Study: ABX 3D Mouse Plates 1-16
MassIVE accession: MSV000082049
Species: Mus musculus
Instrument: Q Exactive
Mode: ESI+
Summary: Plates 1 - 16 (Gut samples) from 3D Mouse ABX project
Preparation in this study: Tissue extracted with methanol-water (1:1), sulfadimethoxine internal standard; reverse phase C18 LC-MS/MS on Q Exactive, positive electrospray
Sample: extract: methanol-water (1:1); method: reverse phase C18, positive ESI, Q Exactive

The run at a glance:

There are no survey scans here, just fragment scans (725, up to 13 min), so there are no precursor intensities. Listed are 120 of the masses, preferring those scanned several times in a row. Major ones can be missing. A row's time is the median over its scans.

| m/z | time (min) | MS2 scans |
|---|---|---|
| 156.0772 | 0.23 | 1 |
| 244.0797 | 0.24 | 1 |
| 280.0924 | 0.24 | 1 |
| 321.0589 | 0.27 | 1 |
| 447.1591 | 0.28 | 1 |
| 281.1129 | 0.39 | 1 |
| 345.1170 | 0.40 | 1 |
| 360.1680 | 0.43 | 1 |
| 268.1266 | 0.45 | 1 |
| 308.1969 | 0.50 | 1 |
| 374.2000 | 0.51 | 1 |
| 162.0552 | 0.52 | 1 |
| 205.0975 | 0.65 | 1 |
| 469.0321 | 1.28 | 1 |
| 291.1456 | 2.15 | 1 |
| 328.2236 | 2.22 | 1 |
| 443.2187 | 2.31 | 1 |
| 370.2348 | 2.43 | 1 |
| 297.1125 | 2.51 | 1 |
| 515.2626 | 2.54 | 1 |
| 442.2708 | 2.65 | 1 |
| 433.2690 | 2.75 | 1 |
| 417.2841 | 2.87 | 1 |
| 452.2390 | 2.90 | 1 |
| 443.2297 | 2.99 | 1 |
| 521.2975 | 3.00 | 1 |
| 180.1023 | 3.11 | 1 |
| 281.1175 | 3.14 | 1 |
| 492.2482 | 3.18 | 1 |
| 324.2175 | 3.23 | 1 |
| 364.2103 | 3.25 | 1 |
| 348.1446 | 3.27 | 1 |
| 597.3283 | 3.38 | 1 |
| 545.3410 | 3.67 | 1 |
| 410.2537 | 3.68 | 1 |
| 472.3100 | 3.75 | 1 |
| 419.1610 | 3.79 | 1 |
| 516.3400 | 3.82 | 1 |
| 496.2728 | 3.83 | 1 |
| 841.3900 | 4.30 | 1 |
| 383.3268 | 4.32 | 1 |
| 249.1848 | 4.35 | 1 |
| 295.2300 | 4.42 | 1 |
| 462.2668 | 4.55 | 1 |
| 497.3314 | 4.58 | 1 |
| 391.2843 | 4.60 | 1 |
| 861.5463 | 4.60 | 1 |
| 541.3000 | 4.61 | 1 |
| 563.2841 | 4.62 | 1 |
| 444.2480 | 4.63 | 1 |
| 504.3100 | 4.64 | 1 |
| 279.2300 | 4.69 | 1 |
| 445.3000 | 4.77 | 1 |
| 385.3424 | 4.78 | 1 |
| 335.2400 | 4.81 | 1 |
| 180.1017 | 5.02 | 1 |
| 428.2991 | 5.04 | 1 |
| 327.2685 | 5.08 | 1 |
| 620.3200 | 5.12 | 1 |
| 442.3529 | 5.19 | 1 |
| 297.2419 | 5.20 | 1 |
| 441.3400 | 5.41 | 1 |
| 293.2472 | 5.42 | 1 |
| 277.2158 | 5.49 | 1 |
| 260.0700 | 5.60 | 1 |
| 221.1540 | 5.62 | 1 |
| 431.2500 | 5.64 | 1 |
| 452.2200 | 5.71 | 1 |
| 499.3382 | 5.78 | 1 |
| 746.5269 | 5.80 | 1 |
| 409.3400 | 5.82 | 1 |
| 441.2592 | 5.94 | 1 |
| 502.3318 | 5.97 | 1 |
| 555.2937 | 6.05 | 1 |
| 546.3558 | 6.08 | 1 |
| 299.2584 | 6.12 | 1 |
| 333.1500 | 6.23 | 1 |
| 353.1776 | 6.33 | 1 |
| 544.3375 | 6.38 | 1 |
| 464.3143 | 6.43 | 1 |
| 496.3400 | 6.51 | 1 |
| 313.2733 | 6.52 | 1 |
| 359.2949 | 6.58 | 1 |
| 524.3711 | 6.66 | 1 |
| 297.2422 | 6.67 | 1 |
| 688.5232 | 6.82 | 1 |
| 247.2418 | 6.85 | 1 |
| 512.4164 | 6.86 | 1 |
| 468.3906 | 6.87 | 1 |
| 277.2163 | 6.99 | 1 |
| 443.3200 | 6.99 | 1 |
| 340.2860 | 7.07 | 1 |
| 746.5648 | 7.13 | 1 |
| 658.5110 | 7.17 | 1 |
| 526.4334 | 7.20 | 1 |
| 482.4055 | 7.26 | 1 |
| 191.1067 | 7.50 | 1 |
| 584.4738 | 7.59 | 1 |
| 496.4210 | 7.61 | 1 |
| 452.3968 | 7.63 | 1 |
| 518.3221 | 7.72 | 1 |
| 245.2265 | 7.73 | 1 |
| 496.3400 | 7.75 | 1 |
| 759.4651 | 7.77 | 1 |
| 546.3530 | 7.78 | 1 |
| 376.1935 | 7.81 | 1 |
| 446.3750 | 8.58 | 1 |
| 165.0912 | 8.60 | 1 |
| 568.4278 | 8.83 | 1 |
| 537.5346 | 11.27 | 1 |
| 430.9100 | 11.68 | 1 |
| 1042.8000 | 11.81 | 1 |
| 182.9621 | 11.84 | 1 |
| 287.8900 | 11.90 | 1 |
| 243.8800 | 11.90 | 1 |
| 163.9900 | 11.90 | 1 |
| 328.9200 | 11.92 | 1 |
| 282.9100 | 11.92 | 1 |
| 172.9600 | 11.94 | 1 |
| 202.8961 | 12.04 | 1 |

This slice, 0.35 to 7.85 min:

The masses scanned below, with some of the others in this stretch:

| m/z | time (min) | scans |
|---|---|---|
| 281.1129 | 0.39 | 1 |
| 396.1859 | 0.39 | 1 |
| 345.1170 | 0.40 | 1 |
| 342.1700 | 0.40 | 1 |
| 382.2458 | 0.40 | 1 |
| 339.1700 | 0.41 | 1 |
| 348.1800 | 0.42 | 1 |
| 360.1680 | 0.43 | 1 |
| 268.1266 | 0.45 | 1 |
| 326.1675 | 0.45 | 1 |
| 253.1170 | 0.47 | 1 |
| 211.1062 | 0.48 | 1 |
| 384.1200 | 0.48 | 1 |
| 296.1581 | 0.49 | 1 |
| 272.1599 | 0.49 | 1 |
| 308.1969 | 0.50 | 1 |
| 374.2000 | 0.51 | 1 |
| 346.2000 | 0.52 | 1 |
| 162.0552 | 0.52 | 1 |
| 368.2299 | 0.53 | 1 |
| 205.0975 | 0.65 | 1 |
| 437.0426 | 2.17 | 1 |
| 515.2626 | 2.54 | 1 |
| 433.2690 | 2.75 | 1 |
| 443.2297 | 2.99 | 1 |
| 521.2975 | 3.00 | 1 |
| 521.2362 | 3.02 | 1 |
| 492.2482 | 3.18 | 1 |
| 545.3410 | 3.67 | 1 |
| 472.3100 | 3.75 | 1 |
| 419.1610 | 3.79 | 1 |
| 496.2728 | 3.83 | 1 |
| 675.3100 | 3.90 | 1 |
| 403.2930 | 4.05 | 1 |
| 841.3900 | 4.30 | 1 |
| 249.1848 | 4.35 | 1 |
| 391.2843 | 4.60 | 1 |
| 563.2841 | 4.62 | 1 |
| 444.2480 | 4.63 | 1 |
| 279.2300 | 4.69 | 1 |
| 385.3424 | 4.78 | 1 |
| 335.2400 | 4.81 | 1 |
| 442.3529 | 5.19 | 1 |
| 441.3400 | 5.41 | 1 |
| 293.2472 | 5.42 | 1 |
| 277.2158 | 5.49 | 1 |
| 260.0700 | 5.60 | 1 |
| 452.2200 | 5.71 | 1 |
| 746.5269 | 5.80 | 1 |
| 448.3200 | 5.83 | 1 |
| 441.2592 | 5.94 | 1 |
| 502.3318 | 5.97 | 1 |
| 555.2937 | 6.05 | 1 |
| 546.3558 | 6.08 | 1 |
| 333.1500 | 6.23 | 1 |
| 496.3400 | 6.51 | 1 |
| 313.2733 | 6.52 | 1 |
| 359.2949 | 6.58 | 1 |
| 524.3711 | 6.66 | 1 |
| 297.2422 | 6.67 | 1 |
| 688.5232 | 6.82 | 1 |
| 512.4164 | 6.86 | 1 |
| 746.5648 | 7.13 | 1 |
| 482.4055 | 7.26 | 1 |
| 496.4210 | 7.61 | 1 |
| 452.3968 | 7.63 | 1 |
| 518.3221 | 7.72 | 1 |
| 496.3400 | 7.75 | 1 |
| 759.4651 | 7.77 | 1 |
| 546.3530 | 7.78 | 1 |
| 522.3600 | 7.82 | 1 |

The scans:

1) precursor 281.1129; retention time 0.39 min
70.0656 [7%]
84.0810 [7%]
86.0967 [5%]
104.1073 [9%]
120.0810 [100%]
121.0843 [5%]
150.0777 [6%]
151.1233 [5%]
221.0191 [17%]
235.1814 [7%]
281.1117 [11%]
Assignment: [M+H]+ of C13H16N2O5; a weak lead is H-phe-asp-oh, NC(Cc1ccccc1)C(=O)NC(CC(=O)O)C(=O)O or something close to it.
Peaks: 70.0656: C4H8N+ | 84.0810: C5H10N+ loss of C8H7NO5 | 86.0967: C5H12N+ loss of C8H5NO5 | 120.0810: C8H10N+ loss of C5H7NO5 | 151.1233: C9H15N2+ loss of C4H2O5 | 281.1117: precursor

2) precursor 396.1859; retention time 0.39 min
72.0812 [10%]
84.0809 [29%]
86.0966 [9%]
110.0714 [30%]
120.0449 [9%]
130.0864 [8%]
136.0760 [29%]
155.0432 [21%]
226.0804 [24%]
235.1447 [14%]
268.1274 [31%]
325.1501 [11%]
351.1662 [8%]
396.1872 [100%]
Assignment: C15H27N5NaO6+; most likely C15H27N5O6 as [M+Na]+. No structure assigned. A better scan would help confirm this.
Peaks: 72.0812: C4H10N+ | 84.0809: C5H10N+ | 86.0966: C5H12N+ | 110.0714: C5H8N3+ | 120.0449: C7H6NO+ | 130.0864: C6H12NO2+ | 136.0760: C8H10NO+ | 155.0432: C4H8N2NaO3+ | 226.0804: C7H13N3NaO4+ loss of C8H14N2O2 | 235.1447: C13H19N2O2+ loss of C2H8N3NaO4 | 268.1274: C10H19N3NaO4+ loss of C5H8N2O2 | 351.1662: C14H24N4NaO5+ loss of CH3NO | 396.1872: precursor

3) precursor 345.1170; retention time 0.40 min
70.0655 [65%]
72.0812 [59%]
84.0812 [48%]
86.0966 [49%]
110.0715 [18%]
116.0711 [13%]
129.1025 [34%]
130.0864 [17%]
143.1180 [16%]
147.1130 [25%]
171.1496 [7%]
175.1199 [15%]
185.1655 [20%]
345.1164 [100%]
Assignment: Small ions: 147.1130 C6H15N2O2+, 143.1180 C7H15N2O+, 130.0864 C6H12NO2+, 129.1025 C6H13N2O+, 116.0711 C5H10NO2+, 110.0715 C5H8N3+, 86.0966 C5H12N+, 84.0812 C5H10N+, 72.0812 C4H10N+, 70.0655 C4H8N+. Possible markers: 110.0715 (histidine immonium), 86.0966 (leucine or isoleucine immonium), 84.0812 (lysine or pipecolate immonium).

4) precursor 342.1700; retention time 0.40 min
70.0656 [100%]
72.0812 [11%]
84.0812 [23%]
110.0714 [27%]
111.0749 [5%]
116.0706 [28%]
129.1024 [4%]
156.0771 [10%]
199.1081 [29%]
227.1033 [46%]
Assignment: Small ions: 156.0771 C6H10N3O2+, 116.0706 C5H10NO2+, 110.0714 C5H8N3+, 84.0812 C5H10N+, 72.0812 C4H10N+, 70.0656 C4H8N+. Possible markers: 110.0714 (histidine immonium), 84.0812 (lysine or pipecolate immonium), 70.0656 (proline immonium).

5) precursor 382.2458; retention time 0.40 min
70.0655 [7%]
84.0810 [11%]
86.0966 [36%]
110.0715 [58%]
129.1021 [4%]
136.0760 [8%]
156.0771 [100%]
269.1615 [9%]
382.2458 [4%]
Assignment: [M+H]+ of C18H31N5O4; a weak lead is CCC(C)C(NC(=O)C(N)CC(C)C)C(=O)NC(Cc1cnc[nH]1)C(=O)O or something close to it. Class: Polypeptides.
Peaks: 70.0655: C4H8N+ | 84.0810: C5H10N+ | 86.0966: C5H12N+ | 110.0715: C5H8N3+ | 129.1021: C6H13N2O+ | 136.0760: C8H10NO+ | 156.0771: C6H10N3O2+ | 269.1615: C12H21N4O3+ loss of C6H11NO | 382.2458: precursor

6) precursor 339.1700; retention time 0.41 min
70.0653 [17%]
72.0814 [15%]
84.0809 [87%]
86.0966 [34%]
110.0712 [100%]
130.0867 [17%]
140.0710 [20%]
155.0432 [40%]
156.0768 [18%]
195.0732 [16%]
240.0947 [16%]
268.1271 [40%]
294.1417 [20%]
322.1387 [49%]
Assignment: Small ions: 140.0710 C7H10NO2+, 130.0867 C6H12NO2+, 110.0712 C5H8N3+, 86.0966 C5H12N+, 84.0809 C5H10N+, 72.0814 C4H10N+, 70.0653 C4H8N+. Possible markers: 110.0712 (histidine immonium), 86.0966 (leucine or isoleucine immonium), 84.0809 (lysine or pipecolate immonium).

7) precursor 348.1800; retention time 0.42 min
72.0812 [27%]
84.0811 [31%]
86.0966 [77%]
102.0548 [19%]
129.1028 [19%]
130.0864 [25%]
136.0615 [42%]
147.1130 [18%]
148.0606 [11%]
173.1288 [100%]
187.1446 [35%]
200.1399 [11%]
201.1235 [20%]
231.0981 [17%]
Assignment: Small ions: 173.1288 C8H17N2O2+, 147.1130 C6H15N2O2+, 130.0864 C6H12NO2+, 129.1028 C6H13N2O+, 102.0548 C4H8NO2+, 86.0966 C5H12N+, 84.0811 C5H10N+, 72.0812 C4H10N+. Possible markers: 86.0966 (leucine or isoleucine immonium), 84.0811 (lysine or pipecolate immonium).

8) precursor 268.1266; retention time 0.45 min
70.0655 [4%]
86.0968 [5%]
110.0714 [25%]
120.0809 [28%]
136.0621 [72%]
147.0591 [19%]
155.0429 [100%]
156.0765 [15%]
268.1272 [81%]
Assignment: C10H19N3NaO4+; most likely C10H19N3O4 as [M+Na]+. No structure assigned. A better scan would help confirm this.
Peaks: 70.0655: C4H8N+ loss of C6H11N2NaO4 | 86.0968: C5H12N+ loss of C5H7N2NaO4 | 110.0714: C5H8N3+ loss of C5H11NaO4 | 120.0809: C8H10N+ | 155.0429: C4H8N2NaO3+ loss of C6H11NO | 156.0765: C6H10N3O2+ loss of C4H9NaO2 | 268.1272: precursor

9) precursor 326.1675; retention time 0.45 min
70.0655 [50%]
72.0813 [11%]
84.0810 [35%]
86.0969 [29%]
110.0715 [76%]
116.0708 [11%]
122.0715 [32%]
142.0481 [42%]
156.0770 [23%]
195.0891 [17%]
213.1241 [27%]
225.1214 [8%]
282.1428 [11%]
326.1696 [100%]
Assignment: C13H25N3NaO5+; most likely C13H25N3O5 as [M+Na]+. No structure assigned.
Peaks: 70.0655: C4H8N+ | 72.0813: C4H10N+ | 84.0810: C5H10N+ | 86.0969: C5H12N+ | 110.0715: C5H8N3+ | 116.0708: C5H10NO2+ | 122.0715: C6H8N3+ | 142.0481: C4H9NNaO3+ loss of C9H16N2O2 | 156.0770: C6H10N3O2+ loss of C7H15NaO3 | 213.1241: C10H17N2O3+ loss of C3H8NNaO2 | 225.1214: C9H18N2NaO3+ loss of C4H7NO2 | 282.1428: C11H21N3NaO4+ loss of C2H4O | 326.1696: precursor

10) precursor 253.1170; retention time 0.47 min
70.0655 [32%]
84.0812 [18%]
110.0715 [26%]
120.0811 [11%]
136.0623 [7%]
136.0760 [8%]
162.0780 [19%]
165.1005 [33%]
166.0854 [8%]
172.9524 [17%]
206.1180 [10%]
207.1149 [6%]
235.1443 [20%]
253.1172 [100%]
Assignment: Small ions: 162.0780 C7H8N5+, 136.0760 C8H10NO+, 136.0623 C5H6N5+, 120.0811 C8H10N+, 110.0715 C5H8N3+, 84.0812 C5H10N+, 70.0655 C4H8N+. Possible markers: 136.0760 (tyrosine immonium), 136.0623 (protonated adenine), 120.0811 (phenylalanine immonium).

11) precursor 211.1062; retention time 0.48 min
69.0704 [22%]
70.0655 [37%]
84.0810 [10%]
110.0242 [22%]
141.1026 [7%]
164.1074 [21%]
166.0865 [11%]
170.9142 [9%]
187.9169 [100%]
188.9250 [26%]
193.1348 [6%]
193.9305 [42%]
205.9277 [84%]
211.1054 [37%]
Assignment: Tentative composition C8H16N2NaO3+. This ion alone may not settle the call. Some main peaks are unassigned, so the spectrum may be mixed.

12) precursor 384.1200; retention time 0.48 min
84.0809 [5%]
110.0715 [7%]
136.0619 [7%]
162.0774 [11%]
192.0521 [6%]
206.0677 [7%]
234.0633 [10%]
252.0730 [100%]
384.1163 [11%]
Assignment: C14H23N3NaO6S+; most likely C14H23N3O6S as [M+Na]+. No structure assigned. This ion alone may not settle the call.
Peaks: 84.0809: C5H10N+ | 110.0715: C5H8N3+ | 162.0774: C6H12NO4+ | 252.0730: C9H13N2NaO5+• | 384.1163: precursor

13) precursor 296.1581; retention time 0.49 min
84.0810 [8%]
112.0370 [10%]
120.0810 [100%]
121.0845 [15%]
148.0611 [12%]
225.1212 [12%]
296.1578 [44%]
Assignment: C12H23N3NaO4+; most likely C12H23N3O4 as [M+Na]+. No structure assigned.
Peaks: 84.0810: C5H10N+ | 112.0370: C3H7NNaO2+ loss of C9H16N2O2 | 120.0810: C8H10N+ | 148.0611: C5H10NO4+ loss of C7H13N2Na | 225.1212: C9H18N2NaO3+ loss of C3H5NO | 296.1578: precursor

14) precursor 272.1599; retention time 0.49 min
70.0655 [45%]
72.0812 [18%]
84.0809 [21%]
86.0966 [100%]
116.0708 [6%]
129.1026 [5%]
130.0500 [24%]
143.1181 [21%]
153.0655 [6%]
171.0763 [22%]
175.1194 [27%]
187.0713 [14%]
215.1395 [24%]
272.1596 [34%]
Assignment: Tentative composition C12H22N3O4+.
Peaks: 70.0655: C4H8N+ | 72.0812: C4H10N+ | 84.0809: C5H10N+ loss of C7H12N2O4 | 86.0966: C5H12N+ loss of C7H10N2O4 | 116.0708: C5H10NO2+ loss of C7H12N2O2 | 129.1026: C6H13N2O+ loss of C6H9NO3 | 130.0500: C5H8NO3+ loss of C7H14N2O | 143.1181: C7H15N2O+ loss of C5H7NO3 | 153.0655: C7H9N2O2+ loss of C5H13NO2 | 171.0763: C7H11N2O3+ loss of C5H11NO | 187.0713: C7H11N2O4+ loss of C5H11N | 215.1395: C10H19N2O3+ loss of C2H3NO | 272.1596: precursor

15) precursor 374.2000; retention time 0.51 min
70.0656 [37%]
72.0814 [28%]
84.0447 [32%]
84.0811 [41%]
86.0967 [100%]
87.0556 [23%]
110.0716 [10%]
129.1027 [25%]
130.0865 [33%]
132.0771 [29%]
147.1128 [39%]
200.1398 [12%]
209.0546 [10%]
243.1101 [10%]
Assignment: Small ions: 147.1128 C6H15N2O2+, 130.0865 C6H12NO2+, 129.1027 C6H13N2O+, 110.0716 C5H8N3+, 87.0556 C3H7N2O+, 86.0967 C5H12N+, 84.0811 C5H10N+, 84.0447 C4H6NO+, 72.0814 C4H10N+, 70.0656 C4H8N+. Possible markers: 86.0967 (leucine or isoleucine immonium), 84.0811 (lysine or pipecolate immonium), 84.0447 (glutamate or glutamine fragment).

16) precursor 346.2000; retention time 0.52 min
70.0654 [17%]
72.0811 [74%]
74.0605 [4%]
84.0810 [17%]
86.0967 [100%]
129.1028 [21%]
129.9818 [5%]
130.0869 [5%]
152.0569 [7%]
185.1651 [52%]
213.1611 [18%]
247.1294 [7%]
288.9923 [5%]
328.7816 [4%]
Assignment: Small ions: 129.1028 C6H13N2O+, 86.0967 C5H12N+, 84.0810 C5H10N+, 72.0811 C4H10N+, 70.0654 C4H8N+. Possible markers: 86.0967 (leucine or isoleucine immonium), 84.0810 (lysine or pipecolate immonium), 70.0654 (proline immonium).

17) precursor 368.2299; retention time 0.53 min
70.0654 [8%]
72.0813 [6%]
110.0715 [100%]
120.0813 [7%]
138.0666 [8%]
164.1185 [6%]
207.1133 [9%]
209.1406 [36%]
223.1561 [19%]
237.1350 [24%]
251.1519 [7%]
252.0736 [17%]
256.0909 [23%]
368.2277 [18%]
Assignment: C17H30N5O4+; most likely C17H29N5O4 as [M+H]+. No structure assigned.
Peaks: 70.0654: C4H8N+ | 72.0813: C4H10N+ | 110.0715: C5H8N3+ | 120.0813: C8H10N+ | 138.0666: C6H8N3O+ | 164.1185: C9H14N3+ | 207.1133: C11H15N2O2+ loss of C6H15N3O2 | 209.1406: C10H17N4O+ loss of C7H13NO3 | 223.1561: C11H19N4O+ loss of C6H11NO3 | 237.1350: C11H17N4O2+ loss of C6H13NO2 | 368.2277: precursor
Candidates for C17H29N5O4 [M+H]+, with the chance of each: CCC(C)C(NC(=O)C(NC(=O)C(N)Cc1cnc[nH]1)C(C)C)C(=O)O (0.17) | CC(C)CC(NC(=O)C(NC(=O)C(N)Cc1cnc[nH]1)C(C)C)C(=O)O (0.06) | none of these (0.77)

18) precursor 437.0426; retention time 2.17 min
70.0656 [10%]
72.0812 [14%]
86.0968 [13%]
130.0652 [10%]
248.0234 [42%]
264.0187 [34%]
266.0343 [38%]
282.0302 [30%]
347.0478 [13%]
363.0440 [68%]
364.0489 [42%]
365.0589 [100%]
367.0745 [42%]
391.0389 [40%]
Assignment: Neutral losses: CH2O2 to 391.0389, C2H2O3 to 363.0440. Small ions: 130.0652 C9H8N+, 86.0968 C5H12N+, 72.0812 C4H10N+, 70.0656 C4H8N+. Formula candidates: C12H13N4O14+, score 0.24.

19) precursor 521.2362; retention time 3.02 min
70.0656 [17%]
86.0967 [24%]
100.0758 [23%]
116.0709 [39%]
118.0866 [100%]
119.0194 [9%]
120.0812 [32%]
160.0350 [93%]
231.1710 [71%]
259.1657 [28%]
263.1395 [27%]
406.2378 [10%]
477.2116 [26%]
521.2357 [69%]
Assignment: Small ions: 120.0812 C8H10N+, 118.0866 C5H12NO2+, 116.0709 C5H10NO2+, 100.0758 C5H10NO+, 86.0967 C5H12N+, 70.0656 C4H8N+. Possible markers: 120.0812 (phenylalanine immonium), 86.0967 (leucine or isoleucine immonium), 70.0656 (proline immonium).

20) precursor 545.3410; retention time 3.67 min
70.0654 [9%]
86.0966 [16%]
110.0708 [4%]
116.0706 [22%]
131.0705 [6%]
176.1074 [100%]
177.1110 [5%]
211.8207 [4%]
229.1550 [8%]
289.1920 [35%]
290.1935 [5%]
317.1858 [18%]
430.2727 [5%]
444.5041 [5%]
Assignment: Small ions: 131.0705 C6H11O3+, 116.0706 C5H10NO2+, 86.0966 C5H12N+, 70.0654 C4H8N+. Possible markers: 86.0966 (leucine or isoleucine immonium).

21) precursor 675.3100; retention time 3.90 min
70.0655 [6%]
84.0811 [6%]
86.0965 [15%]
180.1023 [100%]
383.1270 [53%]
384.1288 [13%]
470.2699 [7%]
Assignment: Small ions: 86.0965 C5H12N+, 84.0811 C5H10N+, 70.0655 C4H8N+.

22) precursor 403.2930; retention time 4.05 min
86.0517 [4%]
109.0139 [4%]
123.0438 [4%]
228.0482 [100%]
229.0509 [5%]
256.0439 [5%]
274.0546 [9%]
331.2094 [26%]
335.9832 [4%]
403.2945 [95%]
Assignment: Composition C22H40N2NaO3+; not identified further. This ion alone may not settle the call.

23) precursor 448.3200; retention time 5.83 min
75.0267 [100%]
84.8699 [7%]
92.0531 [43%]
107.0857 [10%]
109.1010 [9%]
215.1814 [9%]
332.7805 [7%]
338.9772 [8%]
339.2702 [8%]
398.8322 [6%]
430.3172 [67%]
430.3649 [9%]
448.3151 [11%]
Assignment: Small ions: 109.1010 C8H13+, 107.0857 C8H11+.

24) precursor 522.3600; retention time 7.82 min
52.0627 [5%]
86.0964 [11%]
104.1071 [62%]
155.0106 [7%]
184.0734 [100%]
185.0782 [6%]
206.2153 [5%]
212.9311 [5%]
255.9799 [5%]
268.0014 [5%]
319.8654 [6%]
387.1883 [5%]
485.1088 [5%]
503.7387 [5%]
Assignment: Small ions: 104.1071 C5H14NO+, 86.0964 C5H12N+. Possible markers: 104.1071 (choline).

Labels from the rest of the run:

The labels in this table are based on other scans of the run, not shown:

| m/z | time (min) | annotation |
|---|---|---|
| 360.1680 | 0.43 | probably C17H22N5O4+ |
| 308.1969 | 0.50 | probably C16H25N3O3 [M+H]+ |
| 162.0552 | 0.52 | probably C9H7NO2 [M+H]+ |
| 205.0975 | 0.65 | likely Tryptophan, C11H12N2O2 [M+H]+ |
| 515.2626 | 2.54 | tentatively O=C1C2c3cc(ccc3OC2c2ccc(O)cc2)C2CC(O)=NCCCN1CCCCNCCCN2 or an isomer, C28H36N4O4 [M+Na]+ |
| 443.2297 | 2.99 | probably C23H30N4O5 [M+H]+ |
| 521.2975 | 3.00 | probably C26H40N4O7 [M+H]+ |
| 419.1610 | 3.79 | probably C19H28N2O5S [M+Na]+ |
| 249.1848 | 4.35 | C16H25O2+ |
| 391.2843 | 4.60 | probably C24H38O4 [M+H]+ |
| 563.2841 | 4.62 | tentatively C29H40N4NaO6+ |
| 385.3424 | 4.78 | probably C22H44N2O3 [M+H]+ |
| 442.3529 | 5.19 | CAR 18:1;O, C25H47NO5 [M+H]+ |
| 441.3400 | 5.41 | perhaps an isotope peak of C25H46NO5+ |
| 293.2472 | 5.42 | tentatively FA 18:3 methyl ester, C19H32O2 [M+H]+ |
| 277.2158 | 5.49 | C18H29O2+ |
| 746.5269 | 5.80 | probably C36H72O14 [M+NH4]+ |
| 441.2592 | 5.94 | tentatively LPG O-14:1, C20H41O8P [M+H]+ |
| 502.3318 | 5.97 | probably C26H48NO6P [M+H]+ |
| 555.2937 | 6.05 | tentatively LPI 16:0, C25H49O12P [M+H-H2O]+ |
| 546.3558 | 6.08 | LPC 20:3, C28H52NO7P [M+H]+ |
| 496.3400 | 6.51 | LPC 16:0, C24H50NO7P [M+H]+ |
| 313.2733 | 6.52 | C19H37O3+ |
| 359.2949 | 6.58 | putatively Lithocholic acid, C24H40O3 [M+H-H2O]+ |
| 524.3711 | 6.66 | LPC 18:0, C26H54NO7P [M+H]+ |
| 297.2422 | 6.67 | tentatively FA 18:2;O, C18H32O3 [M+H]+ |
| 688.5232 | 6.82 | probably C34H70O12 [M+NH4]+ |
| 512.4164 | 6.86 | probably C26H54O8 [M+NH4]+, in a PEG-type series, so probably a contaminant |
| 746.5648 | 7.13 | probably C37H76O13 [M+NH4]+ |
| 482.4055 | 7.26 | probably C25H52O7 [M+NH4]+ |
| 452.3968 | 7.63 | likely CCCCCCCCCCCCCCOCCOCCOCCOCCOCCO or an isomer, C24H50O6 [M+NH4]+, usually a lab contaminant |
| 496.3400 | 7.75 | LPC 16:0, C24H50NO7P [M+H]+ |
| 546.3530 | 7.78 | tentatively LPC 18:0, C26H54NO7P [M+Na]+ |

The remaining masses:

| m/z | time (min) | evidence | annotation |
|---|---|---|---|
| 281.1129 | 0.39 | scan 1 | tentatively H-phe-asp-oh or an isomer, C13H16N2O5 [M+H]+ |
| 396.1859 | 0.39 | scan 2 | probably C15H27N5O6 [M+Na]+ |
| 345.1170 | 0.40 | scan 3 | unassigned |
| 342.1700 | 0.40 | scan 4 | unassigned |
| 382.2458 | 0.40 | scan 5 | tentatively CCC(C)C(NC(=O)C(N)CC(C)C)C(=O)NC(Cc1cnc[nH]1)C(=O)O or an isomer, C18H31N5O4 [M+H]+ |
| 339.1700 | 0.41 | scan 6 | unassigned |
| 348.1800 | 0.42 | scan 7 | unassigned |
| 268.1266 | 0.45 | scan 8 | probably C10H19N3O4 [M+Na]+ |
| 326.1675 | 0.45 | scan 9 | probably C13H25N3O5 [M+Na]+ |
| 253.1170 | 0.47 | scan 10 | unassigned |
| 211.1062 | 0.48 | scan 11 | tentatively C8H16N2NaO3+ (the spectrum may be mixed) |
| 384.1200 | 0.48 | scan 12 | probably C14H23N3O6S [M+Na]+ |
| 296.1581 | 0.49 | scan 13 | probably C12H23N3O4 [M+Na]+ |
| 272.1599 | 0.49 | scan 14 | tentatively C12H22N3O4+ |
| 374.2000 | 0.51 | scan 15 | unassigned |
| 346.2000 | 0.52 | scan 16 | unassigned |
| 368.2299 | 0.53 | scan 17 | probably C17H29N5O4 [M+H]+ |
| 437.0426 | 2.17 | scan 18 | unassigned |
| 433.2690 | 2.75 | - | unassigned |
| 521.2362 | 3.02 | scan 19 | unassigned |
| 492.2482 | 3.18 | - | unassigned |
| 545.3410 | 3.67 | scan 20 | unassigned |
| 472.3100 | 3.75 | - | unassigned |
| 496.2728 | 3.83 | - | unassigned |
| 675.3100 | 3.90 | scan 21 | unassigned |
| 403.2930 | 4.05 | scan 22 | probably C22H40N2NaO3+ |
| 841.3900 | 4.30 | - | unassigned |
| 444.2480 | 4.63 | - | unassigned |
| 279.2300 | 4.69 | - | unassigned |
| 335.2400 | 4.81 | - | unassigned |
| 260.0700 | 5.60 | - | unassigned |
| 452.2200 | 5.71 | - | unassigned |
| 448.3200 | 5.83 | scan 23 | unassigned |
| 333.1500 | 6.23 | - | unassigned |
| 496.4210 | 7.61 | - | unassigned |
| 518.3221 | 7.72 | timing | probably [M+Na]+ of the molecule that gives 496.3400 (LPC 16:0) |
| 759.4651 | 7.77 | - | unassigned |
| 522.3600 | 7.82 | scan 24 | unassigned |

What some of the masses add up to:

- At 7.75 min, 2 masses probably come from one molecule, LPC 16:0 (C24H50NO7P): 496.3400 [M+H]+ and 518.3221 [M+Na]+.